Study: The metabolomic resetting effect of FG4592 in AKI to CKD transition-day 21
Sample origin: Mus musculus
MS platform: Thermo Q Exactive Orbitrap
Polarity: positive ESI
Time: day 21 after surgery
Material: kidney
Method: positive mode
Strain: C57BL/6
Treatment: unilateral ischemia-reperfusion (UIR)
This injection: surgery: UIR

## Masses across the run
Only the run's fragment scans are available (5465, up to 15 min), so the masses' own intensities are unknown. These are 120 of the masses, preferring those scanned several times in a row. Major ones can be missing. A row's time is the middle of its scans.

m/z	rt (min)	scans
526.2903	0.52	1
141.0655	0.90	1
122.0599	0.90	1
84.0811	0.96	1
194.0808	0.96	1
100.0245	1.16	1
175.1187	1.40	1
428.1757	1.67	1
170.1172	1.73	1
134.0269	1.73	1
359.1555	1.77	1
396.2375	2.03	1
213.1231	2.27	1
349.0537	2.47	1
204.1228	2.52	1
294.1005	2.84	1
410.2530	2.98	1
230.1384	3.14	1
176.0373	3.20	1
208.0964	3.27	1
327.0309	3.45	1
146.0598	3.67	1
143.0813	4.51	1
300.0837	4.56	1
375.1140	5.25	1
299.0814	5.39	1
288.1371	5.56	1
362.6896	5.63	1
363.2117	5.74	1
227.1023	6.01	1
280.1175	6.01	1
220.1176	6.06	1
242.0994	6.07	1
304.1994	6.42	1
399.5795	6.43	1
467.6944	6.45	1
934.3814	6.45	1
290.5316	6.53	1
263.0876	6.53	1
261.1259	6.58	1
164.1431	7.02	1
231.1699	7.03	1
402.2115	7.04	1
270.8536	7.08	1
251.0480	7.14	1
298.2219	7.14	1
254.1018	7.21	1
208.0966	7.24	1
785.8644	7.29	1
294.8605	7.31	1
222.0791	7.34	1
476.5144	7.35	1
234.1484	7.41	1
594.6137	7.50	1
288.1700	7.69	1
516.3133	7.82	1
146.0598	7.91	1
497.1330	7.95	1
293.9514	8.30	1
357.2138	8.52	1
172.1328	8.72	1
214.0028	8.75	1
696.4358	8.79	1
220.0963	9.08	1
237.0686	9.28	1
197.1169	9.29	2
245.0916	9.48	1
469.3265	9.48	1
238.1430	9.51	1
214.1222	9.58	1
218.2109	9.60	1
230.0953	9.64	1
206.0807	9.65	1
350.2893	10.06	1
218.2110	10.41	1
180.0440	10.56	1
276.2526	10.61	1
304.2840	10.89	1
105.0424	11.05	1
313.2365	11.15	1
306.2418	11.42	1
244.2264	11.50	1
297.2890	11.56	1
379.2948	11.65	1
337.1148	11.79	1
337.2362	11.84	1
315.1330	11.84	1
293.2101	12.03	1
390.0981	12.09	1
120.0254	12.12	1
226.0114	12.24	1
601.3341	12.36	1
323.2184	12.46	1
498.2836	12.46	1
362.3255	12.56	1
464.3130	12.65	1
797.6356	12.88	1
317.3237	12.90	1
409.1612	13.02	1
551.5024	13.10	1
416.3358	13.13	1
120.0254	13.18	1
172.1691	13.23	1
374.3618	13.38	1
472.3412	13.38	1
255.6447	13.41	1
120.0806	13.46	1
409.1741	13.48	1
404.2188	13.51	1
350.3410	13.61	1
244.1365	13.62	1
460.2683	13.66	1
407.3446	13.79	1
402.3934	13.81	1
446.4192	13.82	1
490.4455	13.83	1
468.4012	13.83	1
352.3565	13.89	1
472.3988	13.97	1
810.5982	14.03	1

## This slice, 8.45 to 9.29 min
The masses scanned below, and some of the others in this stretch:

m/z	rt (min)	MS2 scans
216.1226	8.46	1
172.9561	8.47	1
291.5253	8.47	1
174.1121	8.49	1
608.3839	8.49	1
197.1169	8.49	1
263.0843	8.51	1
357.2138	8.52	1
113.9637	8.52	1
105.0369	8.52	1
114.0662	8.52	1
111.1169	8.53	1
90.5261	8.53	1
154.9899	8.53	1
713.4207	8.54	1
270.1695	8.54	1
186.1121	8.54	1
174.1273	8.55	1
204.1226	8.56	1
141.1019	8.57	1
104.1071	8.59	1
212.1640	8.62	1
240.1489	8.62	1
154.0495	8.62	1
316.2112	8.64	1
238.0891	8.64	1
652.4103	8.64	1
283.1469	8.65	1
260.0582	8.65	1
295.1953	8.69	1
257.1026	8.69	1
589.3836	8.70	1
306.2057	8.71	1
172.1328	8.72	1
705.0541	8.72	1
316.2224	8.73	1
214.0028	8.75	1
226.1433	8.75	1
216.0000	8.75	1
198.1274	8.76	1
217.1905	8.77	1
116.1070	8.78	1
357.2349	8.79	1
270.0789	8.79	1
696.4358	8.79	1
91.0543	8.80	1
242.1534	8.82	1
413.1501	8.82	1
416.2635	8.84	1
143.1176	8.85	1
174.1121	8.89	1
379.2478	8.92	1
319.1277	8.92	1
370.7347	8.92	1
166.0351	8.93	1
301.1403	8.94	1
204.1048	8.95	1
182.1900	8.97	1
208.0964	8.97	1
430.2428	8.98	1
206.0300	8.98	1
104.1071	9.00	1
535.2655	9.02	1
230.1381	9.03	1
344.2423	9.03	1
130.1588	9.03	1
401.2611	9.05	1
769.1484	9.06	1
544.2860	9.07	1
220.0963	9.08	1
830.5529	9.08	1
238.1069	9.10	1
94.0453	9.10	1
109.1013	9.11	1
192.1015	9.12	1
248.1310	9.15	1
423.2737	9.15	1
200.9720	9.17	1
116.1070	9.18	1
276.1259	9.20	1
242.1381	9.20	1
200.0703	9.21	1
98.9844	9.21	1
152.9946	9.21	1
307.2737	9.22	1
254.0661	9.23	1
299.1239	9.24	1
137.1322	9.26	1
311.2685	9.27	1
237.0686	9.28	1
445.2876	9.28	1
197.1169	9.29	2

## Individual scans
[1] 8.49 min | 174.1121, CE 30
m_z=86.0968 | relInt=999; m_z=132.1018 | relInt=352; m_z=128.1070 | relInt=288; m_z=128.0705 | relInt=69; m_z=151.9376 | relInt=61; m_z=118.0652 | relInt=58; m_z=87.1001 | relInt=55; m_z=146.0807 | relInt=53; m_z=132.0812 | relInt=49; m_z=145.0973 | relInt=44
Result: C8H16NO3+; most likely C8H15NO3 as [M+H]+. No structure assigned. Estimated probability 0.95. Likely class: Carboxylic acids and derivatives.
Assigned peaks:
86.0968 = C5H12N+
128.0705 = C6H10NO2+
128.1070 = C7H14NO+
132.1018 = C6H14NO2+
146.0807 = C6H12NO3+
Possible structures for C8H15NO3 [M+H]+ (probability):
N-acetyl-l-leucine, CC(=O)NC(CC(C)C)C(=O)O: 36%
N-Acetyl-allo-isoleucine, CCC(C)C(NC(C)=O)C(=O)O: 6%
N-acetyl-d-norleucine, CCCCC(NC(C)=O)C(=O)O: 6%
none of these: 52%

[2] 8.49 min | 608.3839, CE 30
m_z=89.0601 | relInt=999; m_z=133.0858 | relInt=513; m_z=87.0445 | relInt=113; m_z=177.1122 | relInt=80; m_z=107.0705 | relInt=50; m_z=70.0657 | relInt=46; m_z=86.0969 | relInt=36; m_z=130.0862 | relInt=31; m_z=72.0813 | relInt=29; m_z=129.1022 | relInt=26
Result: Level 3: C26H54O14 | [M+NH4]+ | HO-PEG13-OH or isomer | C(COCCOCCOCCOCCOCCOCCOCCOCCOCCO)OCCOCCOCCO.
Assigned peaks:
87.0445 = C4H7O2+
89.0601 = C4H9O2+
133.0858 = C6H13O3+
177.1122 = C8H17O4+

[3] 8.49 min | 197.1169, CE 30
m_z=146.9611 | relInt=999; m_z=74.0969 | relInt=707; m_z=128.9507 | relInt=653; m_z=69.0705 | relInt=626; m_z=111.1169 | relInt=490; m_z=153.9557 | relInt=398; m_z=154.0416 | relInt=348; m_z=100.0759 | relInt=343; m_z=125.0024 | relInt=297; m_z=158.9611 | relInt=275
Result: Best ion formula, uncertain: C11H17O3+. This scan alone may not settle the call. Some main peaks are unassigned, so the spectrum may be mixed. The spectrum may be mixed.

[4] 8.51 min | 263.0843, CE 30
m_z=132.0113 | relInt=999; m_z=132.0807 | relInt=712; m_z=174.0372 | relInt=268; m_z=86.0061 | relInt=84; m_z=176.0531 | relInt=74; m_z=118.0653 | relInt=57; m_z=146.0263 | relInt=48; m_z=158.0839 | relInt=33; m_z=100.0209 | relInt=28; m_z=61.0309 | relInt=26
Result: The ion is C13H15N2O2S+. Estimated probability 0.98. Likely class: Carboxylic acids and derivatives.
Assigned peaks:
86.0061 = C3H4NS+
118.0653 = C8H8N+
132.0113 = C4H6NO2S+
132.0807 = C9H10N+
146.0263 = C5H8NO2S+
174.0372 = C10H8NS+
176.0531 = C10H10NS+

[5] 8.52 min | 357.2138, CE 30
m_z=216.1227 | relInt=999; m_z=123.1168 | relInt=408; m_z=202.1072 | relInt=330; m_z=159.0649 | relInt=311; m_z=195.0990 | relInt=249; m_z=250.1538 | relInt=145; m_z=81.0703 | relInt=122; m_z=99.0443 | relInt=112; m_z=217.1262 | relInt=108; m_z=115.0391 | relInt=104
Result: Probably not a sample metabolite as such: magnesium adduct ion, MgC17H34N2O2Cl+. Estimated probability 0.51.

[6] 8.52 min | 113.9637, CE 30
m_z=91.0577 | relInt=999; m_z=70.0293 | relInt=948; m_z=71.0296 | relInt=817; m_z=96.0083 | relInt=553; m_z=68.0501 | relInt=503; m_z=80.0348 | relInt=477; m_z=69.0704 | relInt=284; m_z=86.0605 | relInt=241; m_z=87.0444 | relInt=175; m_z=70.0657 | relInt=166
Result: Formula: undetermined. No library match. The spectrum may be mixed.

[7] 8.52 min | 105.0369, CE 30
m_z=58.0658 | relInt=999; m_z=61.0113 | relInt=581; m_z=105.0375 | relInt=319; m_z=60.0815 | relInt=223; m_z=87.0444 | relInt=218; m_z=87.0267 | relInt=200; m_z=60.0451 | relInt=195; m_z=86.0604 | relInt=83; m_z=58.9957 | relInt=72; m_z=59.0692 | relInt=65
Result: The ion is C4H9OS+. This scan alone may not settle the call.

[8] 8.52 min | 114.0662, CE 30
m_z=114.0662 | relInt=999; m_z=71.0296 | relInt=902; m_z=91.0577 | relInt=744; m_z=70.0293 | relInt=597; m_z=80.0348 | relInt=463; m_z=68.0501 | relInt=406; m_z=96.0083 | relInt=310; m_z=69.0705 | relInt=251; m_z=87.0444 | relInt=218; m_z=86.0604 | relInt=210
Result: Best ion formula, uncertain: C4H8N3O+. This spectrum alone may not be enough to confirm it. The spectrum may be mixed.

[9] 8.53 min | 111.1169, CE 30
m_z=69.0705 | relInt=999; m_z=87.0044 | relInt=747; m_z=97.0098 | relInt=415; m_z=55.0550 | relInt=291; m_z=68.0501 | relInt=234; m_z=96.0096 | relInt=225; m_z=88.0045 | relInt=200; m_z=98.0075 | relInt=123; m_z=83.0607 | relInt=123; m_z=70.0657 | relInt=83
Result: Best ion formula, uncertain: C8H15+. The spectrum may be mixed.

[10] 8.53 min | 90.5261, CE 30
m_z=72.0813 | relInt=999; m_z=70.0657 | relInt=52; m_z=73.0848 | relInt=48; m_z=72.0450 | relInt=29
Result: Formula: undetermined. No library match. The spectrum may be mixed.

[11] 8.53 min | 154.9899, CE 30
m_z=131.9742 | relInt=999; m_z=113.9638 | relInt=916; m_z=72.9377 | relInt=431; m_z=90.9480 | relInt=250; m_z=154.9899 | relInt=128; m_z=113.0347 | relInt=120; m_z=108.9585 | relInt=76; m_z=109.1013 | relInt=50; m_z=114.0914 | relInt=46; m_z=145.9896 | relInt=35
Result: Reads as inorganic or metal-containing ion. Estimated probability 0.80.

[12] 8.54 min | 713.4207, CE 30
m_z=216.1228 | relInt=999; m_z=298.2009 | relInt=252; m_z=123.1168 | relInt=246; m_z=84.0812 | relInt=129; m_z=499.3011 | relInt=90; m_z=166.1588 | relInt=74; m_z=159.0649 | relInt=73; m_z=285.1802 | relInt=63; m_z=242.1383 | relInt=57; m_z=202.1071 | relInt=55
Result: Best ion formula, uncertain: C36H61N2O12+. Estimated probability 0.67.
Assigned peaks:
84.0812 = C5H10N+
123.1168 = C9H15+
159.0649 = C7H11O4+
166.1588 = C11H20N+
202.1071 = C9H16NO4+
216.1228 = C10H18NO4+
242.1383 = C12H20NO4+
285.1802 = C14H25N2O4+
298.2009 = C16H28NO4+
499.3011 = C25H43N2O8+

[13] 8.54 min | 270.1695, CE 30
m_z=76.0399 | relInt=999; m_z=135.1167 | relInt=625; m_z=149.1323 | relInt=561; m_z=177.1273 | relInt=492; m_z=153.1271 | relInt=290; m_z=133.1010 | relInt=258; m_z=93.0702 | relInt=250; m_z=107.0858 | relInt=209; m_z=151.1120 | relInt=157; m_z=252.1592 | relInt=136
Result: C14H24NO4+; most likely C14H23NO4 as [M+H]+. No structure assigned. Estimated probability 0.70. Likely class: Carboxylic acids and derivatives.
Assigned peaks:
76.0399 = C2H6NO2+
93.0702 = C7H9+
107.0858 = C8H11+
133.1010 = C10H13+
135.1167 = C10H15+
149.1323 = C11H17+
151.1120 = C10H15O+
153.1271 = C10H17O+
177.1273 = C12H17O+
252.1592 = C14H22NO3+
Possible structures for C14H23NO4 [M+H]+ (probability):
CCCCCC1C(=O)CCC1CC(=O)NCC(=O)O (in silico): 12%
none of these: 88%

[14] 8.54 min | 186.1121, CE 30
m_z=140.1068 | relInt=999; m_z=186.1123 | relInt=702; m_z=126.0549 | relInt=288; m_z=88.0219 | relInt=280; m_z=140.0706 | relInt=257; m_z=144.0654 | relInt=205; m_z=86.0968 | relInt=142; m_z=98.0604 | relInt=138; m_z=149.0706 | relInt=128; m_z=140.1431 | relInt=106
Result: The ion is C9H16NO3+. Estimated probability 1.00.
Assigned peaks:
86.0968 = C5H12N+
98.0604 = C5H8NO+
126.0549 = C6H8NO2+
140.0706 = C7H10NO2+
140.1068 = C8H14NO+
144.0654 = C6H10NO3+
186.1123 = C9H16NO3+ precursor

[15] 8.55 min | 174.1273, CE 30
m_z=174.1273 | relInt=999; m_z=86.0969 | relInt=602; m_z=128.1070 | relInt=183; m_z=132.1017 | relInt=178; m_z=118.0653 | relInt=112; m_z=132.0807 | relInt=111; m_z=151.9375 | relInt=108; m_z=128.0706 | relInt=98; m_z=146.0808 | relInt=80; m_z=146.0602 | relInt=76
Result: Best ion formula, uncertain: C12H16N+. Estimated probability 0.56. The spectrum may be mixed.
Assigned peaks:
86.0969 = C5H12N+
118.0653 = C8H8N+
132.0807 = C9H10N+
174.1273 = C12H16N+ precursor
Possible structures for C12H15N [M+H]+ (probability):
3-(2-methylpropyl)-1H-indole, CC(C)Cc1c[nH]c2ccccc12: 13%
3-butyl-1H-indole, CCCCc1c[nH]c2ccccc12: 6%
none of these: 81%

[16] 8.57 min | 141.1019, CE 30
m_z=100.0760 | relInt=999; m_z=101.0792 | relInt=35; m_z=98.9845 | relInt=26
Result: The ion is C7H13N2O+. Estimated probability 1.00.
Assigned peaks:
100.0760 = C5H10NO+

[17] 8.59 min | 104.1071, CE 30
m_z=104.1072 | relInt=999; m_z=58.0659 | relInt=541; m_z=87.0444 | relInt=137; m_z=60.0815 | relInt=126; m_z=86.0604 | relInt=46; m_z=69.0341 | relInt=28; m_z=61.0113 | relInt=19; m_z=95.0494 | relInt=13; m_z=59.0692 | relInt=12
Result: Best structure, with high confidence: Choline, C[N+](C)(C)CCO (C5H14NO, [M]+). Estimated probability 0.95. Likely class: Organonitrogen compounds.
Assigned peaks:
58.0659 = C3H8N+ dimethyliminium
60.0815 = C3H10N+ protonated trimethylamine
104.1072 = C5H14NO+ precursor
Possible structures for C5H14NO [M]+ (probability):
Choline, C[N+](C)(C)CCO: 95%
none of these: 5%

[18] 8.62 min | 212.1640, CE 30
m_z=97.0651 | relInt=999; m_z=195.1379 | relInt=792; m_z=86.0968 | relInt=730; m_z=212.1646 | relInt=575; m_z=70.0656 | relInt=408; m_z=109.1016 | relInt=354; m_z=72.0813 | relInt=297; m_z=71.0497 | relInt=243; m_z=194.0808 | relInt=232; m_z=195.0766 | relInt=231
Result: The ion is C12H22NO2+. Estimated probability 0.96.
Assigned peaks:
70.0656 = C4H8N+
71.0497 = C4H7O+
72.0813 = C4H10N+
86.0968 = C5H12N+
97.0651 = C6H9O+
109.1016 = C8H13+
195.1379 = C12H19O2+
212.1646 = C12H22NO2+ precursor

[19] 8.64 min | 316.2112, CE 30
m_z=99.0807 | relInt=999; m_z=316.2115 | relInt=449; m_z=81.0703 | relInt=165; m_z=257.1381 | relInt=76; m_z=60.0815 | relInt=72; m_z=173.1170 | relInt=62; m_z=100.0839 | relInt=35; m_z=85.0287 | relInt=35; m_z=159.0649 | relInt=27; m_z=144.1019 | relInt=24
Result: The ion is C16H30NO5+. Estimated probability 0.99.
Assigned peaks:
60.0815 = C3H10N+
81.0703 = C6H9+
99.0807 = C6H11O+
173.1170 = C9H17O3+
257.1381 = C13H21O5+
316.2115 = C16H30NO5+ precursor

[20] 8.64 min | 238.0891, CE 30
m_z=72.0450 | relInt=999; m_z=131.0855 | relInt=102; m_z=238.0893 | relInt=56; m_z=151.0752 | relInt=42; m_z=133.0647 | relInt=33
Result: Best ion formula, uncertain: C12H16NO2S+. Estimated probability 0.58.
Assigned peaks:
72.0450 = C3H6NO+
131.0855 = C10H11+
151.0752 = C9H11O2+
238.0893 = C12H16NO2S+ precursor

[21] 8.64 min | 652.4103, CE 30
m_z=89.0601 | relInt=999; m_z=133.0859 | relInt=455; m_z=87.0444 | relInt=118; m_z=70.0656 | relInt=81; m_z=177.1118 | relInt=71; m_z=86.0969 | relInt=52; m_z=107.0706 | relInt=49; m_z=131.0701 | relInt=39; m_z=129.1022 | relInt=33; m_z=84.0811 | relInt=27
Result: [M+NH4]+ of C28H58O15, probably HO-PEG14-OH, OCCOCCOCCOCCOCCOCCOCCOCCOCCOCCOCCOCCOCCOCCO. Estimated probability 0.85. Likely class: Organooxygen compounds.
Assigned peaks:
87.0444 = C4H7O2+
89.0601 = C4H9O2+
107.0706 = C4H11O3+
133.0859 = C6H13O3+
177.1118 = C8H17O4+
Possible structures for C28H58O15 [M+NH4]+ (probability):
HO-PEG14-OH, OCCOCCOCCOCCOCCOCCOCCOCCOCCOCCOCCOCCOCCOCCO: 85%
none of these: 15%

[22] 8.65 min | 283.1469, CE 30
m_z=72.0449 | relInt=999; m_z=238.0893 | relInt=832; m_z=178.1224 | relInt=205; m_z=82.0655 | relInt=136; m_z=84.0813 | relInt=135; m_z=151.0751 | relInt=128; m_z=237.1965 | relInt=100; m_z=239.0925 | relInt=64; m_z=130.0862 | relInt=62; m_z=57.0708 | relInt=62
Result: Losses from the precursor: C2H7N to 238.0893. Ranked ion formulas (unconfirmed): C14H23N2O2S+, score 0.76. The first would be C14H22N2O2S as [M+H]+. Under C14H23N2O2S+: fragments: 238.0893 C12H16NO2S+, 178.1224 C11H16NO+, 151.0751 C9H11O2+, 130.0862 C6H12NO2+, 84.0813 C5H10N+, 82.0655 C5H8N+, 72.0449 C3H6NO+, 57.0708 C4H9+. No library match.

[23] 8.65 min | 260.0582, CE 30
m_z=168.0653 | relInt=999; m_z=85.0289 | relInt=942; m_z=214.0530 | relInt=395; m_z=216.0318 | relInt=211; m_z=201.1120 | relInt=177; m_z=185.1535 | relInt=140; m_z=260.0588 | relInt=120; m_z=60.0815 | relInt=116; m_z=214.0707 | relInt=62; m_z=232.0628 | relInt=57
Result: Best ion formula, uncertain: C10H14NO5S+. Estimated probability 0.66.
Assigned peaks:
60.0815 = C3H10N+
85.0289 = C4H5O2+
168.0653 = C8H10NO3+
214.0530 = C9H12NO3S+
214.0707 = C9H12NO5+
216.0318 = C8H10NO4S+
260.0588 = C10H14NO5S+ precursor

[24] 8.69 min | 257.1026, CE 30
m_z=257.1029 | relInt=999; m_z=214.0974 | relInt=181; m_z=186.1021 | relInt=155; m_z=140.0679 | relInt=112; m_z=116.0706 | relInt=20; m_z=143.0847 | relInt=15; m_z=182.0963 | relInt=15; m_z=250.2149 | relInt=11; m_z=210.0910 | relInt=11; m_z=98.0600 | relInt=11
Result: [M+H]+ of C13H12N4O2, probably Lumiflavin, Cc1cc2nc3c(O)nc(=O)nc-3n(C)c2cc1C. Estimated probability 0.79. Likely class: Pteridines and derivatives.
Assigned peaks:
98.0600 = C5H8NO+
186.1021 = C11H12N3+
214.0974 = C12H12N3O+
257.1029 = C13H13N4O2+ precursor
Possible structures for C13H12N4O2 [M+H]+ (probability):
Lumiflavin, Cc1cc2nc3c(O)nc(=O)nc-3n(C)c2cc1C: 79%
none of these: 21%

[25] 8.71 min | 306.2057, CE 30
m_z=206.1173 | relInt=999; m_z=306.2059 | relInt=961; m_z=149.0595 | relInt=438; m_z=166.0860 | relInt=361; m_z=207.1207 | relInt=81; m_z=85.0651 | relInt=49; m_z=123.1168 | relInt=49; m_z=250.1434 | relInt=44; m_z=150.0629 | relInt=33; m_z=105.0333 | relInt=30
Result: C18H28NO3+; most likely C18H27NO3 as [M+H]+. No structure assigned. Estimated probability 0.99. Likely class: Benzene and substituted derivatives.
Assigned peaks:
85.0651 = C5H9O+
123.1168 = C9H15+
149.0595 = C9H9O2+
166.0860 = C9H12NO2+
206.1173 = C12H16NO2+
250.1434 = C14H20NO3+
306.2059 = C18H28NO3+ precursor
Possible structures for C18H27NO3 [M+H]+ (probability):
CC1(C)CC(O)CC(C)(C)N1CCOC(=O)c1ccccc1 (in silico): 20%
none of these: 80%

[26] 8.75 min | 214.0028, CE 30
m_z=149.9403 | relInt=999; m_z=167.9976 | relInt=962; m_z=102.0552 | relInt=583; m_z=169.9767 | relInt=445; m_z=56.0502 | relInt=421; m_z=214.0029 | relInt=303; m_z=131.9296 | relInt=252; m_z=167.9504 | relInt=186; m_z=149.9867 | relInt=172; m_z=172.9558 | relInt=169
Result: Losses from the precursor: CH2O2 to 167.9976, CH2O2 + H2O to 149.9867. Formula: undetermined. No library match.

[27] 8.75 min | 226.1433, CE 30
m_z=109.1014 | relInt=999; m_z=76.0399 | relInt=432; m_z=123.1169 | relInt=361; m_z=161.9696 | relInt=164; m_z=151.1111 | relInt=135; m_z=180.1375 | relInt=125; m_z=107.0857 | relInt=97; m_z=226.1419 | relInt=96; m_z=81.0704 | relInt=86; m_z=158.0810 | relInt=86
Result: C12H20NO3+; most likely C12H19NO3 as [M+H]+. No structure assigned. Estimated probability 0.88.
Assigned peaks:
76.0399 = C2H6NO2+
81.0704 = C6H9+
107.0857 = C8H11+
109.1014 = C8H13+
123.1169 = C9H15+
151.1111 = C10H15O+
158.0810 = C7H12NO3+
180.1375 = C11H18NO+
226.1419 = C12H20NO3+ precursor
Possible structures for C12H19NO3 [M+H]+ (probability):
2-(3,7-dimethylocta-2,6-dienoylamino)acetic acid, CC(C)=CCCC(C)=CC(=O)NCC(=O)O (in silico): 6%
none of these: 94%

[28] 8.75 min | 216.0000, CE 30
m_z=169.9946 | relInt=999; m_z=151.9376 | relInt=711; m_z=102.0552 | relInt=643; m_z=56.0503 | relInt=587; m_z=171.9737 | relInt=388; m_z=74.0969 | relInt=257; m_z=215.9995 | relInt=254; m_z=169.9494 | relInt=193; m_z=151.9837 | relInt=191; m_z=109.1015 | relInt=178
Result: Losses from the precursor: CH2O2 to 169.9946, CH2O2 + H2O to 151.9837. Formula: undetermined. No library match.

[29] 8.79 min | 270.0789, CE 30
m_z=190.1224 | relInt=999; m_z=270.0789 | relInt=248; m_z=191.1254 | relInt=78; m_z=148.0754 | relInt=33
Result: Losses from the precursor: SO3 to 190.1224. Ranked ion formulas (unconfirmed): C12H16NO4S+, score 0.71. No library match.

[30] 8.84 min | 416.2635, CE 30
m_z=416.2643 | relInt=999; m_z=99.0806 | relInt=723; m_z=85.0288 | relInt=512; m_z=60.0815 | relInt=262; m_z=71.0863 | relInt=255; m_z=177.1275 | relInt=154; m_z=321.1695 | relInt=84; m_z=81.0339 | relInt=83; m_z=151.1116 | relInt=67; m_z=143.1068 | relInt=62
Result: By mass alone: 151.1116 C10H15O+, 143.1068 C8H15O2+, 99.0806 C6H11O+, 85.0288 C4H5O2+, 81.0339 C5H5O+. Formula: undetermined. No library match.

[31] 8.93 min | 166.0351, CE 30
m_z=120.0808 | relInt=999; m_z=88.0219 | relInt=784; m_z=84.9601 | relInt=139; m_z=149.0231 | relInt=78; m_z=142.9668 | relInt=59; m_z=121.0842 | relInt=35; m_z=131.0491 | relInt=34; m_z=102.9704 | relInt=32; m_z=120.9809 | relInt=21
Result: Formula: undetermined. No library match. The spectrum may be mixed.

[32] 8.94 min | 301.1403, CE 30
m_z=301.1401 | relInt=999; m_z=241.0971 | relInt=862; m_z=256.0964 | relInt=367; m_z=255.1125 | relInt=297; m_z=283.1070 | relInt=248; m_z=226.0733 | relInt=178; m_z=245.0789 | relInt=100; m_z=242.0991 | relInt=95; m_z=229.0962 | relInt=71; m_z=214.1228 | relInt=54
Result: The ion is C16H22NaO4+. This scan alone may not settle the call. Some main peaks are unassigned, so the spectrum may be mixed.

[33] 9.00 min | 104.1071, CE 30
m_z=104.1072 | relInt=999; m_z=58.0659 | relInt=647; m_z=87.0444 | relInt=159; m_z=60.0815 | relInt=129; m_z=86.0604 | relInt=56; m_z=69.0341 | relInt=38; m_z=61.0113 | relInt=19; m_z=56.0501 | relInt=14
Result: Best structure, with high confidence: Choline, C[N+](C)(C)CCO (C5H14NO, [M]+). Estimated probability 0.91. Likely class: Organonitrogen compounds. This scan alone may not settle the call. The spectrum may be mixed.
Assigned peaks:
58.0659 = C3H8N+ dimethyliminium
60.0815 = C3H10N+ protonated trimethylamine
104.1072 = C5H14NO+ precursor
Possible structures for C5H14NO [M]+ (probability):
Choline, C[N+](C)(C)CCO: 91%
none of these: 9%

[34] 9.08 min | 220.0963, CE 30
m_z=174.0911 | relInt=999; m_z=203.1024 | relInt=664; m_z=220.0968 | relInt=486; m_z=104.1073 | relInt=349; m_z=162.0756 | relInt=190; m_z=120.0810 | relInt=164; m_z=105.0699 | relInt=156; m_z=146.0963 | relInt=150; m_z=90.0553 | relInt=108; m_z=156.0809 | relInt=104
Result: Best ion formula, uncertain: C12H14NO3+. Estimated probability 0.59.
Assigned peaks:
90.0553 = C3H8NO2+
105.0699 = C8H9+
120.0810 = C8H10N+
146.0963 = C10H12N+
156.0809 = C11H10N+
174.0911 = C11H12NO+
220.0968 = C12H14NO3+ precursor

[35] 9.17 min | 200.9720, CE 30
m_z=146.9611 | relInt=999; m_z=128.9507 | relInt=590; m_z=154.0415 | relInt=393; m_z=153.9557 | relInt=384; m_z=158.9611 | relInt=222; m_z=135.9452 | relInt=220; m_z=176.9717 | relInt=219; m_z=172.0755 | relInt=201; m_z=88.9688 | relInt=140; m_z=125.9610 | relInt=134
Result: Reads as inorganic or metal-containing ion. Estimated probability 0.80. The spectrum may be mixed.

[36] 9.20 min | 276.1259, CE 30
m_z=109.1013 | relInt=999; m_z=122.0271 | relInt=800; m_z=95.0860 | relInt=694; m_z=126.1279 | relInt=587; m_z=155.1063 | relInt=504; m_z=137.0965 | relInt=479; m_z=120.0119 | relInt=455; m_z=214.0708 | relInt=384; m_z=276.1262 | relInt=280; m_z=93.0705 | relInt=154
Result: C12H22NO4S+; most likely C12H21NO4S as [M+H]+. No structure assigned. Estimated probability 0.74. Likely class: Carboxylic acids and derivatives.
Assigned peaks:
93.0705 = C7H9+
95.0860 = C7H11+
109.1013 = C8H13+
120.0119 = C3H6NO2S+
122.0271 = C3H8NO2S+
126.1279 = C8H16N+
137.0965 = C9H13O+
155.1063 = C9H15O2+
276.1262 = C12H22NO4S+ precursor

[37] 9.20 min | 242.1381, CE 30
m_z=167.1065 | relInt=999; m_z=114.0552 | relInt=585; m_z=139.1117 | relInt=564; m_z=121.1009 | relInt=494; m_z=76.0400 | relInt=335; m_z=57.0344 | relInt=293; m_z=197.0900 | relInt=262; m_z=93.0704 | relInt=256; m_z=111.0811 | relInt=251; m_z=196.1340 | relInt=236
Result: C12H20NO4+; most likely C12H19NO4 as [M+H]+. No structure assigned. Estimated probability 0.85. Likely class: Carboxylic acids and derivatives.
Assigned peaks:
57.0344 = C3H5O+
76.0400 = C2H6NO2+
93.0704 = C7H9+
111.0811 = C7H11O+
114.0552 = C5H8NO2+
121.1009 = C9H13+
139.1117 = C9H15O+
167.1065 = C10H15O2+
196.1340 = C11H18NO2+

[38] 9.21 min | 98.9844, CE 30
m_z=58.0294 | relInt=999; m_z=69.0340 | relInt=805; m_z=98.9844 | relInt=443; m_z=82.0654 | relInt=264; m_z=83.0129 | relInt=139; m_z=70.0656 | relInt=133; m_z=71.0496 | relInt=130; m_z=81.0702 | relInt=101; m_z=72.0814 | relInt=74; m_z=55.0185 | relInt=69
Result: Formula: undetermined. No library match. The spectrum may be mixed.

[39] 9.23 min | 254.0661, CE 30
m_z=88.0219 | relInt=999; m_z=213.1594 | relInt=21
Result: C12H16NOS2+; most likely C12H15NOS2 as [M+H]+. No structure assigned. Estimated probability 0.85.
Assigned peaks:
88.0219 = C3H6NS+
Possible structures for C12H15NOS2 [M+H]+ (probability):
Cc1ccc(C(=O)CSC(=S)N(C)C)cc1 (in silico): 15%
none of these: 85%

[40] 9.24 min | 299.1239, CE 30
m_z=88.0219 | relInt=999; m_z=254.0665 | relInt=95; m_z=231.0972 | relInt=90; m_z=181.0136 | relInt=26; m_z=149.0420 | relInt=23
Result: Ranked ion formulas (unconfirmed): C14H23N2OS2+, score 0.41. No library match.

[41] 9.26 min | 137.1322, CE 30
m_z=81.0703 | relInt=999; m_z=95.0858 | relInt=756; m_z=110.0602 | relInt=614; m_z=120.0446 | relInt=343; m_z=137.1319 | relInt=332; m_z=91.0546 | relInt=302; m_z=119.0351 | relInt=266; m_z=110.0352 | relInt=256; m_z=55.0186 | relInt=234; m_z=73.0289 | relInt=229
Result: The ion is C10H17+. The spectrum may be mixed.

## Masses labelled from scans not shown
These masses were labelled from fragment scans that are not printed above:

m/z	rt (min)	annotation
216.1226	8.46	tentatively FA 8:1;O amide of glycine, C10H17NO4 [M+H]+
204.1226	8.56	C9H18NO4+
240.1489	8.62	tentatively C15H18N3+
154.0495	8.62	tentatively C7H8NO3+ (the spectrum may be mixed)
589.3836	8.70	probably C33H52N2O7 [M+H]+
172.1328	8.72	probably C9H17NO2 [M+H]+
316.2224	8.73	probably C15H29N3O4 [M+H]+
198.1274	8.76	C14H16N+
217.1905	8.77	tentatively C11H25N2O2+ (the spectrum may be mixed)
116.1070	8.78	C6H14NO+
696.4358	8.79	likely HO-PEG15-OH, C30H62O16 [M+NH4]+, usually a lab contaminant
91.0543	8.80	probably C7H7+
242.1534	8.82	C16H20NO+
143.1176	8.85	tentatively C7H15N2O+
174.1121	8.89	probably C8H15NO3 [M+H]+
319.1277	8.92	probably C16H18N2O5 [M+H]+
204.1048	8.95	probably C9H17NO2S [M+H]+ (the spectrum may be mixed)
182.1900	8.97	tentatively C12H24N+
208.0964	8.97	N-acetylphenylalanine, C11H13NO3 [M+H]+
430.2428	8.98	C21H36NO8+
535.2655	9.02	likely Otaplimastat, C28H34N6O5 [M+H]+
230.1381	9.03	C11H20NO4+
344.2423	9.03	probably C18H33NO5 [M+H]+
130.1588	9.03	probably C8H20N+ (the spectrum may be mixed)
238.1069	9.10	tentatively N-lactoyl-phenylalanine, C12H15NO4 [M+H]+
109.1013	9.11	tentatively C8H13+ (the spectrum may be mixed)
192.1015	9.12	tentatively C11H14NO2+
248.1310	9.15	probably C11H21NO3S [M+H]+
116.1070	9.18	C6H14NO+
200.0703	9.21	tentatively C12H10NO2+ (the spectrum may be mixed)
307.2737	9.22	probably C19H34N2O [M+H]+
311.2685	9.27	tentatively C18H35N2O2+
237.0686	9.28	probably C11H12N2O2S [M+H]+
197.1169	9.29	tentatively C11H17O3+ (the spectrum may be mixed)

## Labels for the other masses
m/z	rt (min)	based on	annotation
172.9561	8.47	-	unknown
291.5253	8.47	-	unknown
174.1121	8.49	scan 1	probably C8H15NO3 [M+H]+
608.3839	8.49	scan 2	tentatively HO-PEG13-OH or an isomer, C26H54O14 [M+NH4]+, usually a lab contaminant
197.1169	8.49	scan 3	tentatively C11H17O3+ (the spectrum may be mixed)
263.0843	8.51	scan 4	C13H15N2O2S+
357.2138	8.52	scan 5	probably a magnesium adduct ion
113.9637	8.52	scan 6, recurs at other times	unknown (perhaps background, or a peak's tail)
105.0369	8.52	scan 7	probably C4H9OS+
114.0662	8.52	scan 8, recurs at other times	tentatively C4H8N3O+ (the spectrum may be mixed) (perhaps background, or a peak's tail)
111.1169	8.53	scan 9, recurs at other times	tentatively C8H15+ (the spectrum may be mixed) (perhaps background, or a peak's tail)
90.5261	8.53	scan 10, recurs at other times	unknown (perhaps background, or a peak's tail)
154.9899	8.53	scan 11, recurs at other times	probably an inorganic or metal-containing ion (perhaps background, or a peak's tail)
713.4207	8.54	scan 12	tentatively C36H61N2O12+
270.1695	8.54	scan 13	probably C14H23NO4 [M+H]+
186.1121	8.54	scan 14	C9H16NO3+
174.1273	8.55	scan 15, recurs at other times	tentatively C12H16N+ (the spectrum may be mixed) (perhaps background, or a peak's tail)
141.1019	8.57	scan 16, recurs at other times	C7H13N2O+ (perhaps background, or a peak's tail)
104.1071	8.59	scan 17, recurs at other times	Choline, C5H14NO [M]+ (perhaps background, or a peak's tail)
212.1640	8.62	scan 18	C12H22NO2+
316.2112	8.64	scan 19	C16H30NO5+
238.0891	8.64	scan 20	tentatively C12H16NO2S+
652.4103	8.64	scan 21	likely HO-PEG14-OH, C28H58O15 [M+NH4]+, usually a lab contaminant
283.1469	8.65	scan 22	unknown
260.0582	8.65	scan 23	tentatively C10H14NO5S+
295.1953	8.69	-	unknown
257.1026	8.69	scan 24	likely Lumiflavin, C13H12N4O2 [M+H]+
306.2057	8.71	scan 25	probably C18H27NO3 [M+H]+
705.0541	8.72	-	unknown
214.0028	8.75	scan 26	unknown
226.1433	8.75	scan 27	probably C12H19NO3 [M+H]+
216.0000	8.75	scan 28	unknown
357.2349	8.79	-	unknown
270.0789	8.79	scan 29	unknown
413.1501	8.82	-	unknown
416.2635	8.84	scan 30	unknown
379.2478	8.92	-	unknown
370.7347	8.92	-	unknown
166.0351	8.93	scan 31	unknown
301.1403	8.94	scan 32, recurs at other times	probably C16H22NaO4+ (the spectrum may be mixed) (perhaps background, or a peak's tail)
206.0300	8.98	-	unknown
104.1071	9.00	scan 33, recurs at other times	likely Choline, C5H14NO [M]+ (the spectrum may be mixed) (perhaps background, or a peak's tail)
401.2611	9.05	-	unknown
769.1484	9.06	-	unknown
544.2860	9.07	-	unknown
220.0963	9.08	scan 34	tentatively C12H14NO3+
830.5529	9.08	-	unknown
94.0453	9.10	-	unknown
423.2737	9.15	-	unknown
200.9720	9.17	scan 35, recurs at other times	probably an inorganic or metal-containing ion (perhaps background, or a peak's tail)
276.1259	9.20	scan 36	probably C12H21NO4S [M+H]+
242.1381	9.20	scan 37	probably C12H19NO4 [M+H]+
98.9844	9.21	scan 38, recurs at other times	unknown (perhaps background, or a peak's tail)
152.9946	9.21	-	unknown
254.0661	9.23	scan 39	probably C12H15NOS2 [M+H]+
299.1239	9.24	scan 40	unknown
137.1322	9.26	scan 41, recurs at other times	probably C10H17+ (the spectrum may be mixed) (perhaps background, or a peak's tail)
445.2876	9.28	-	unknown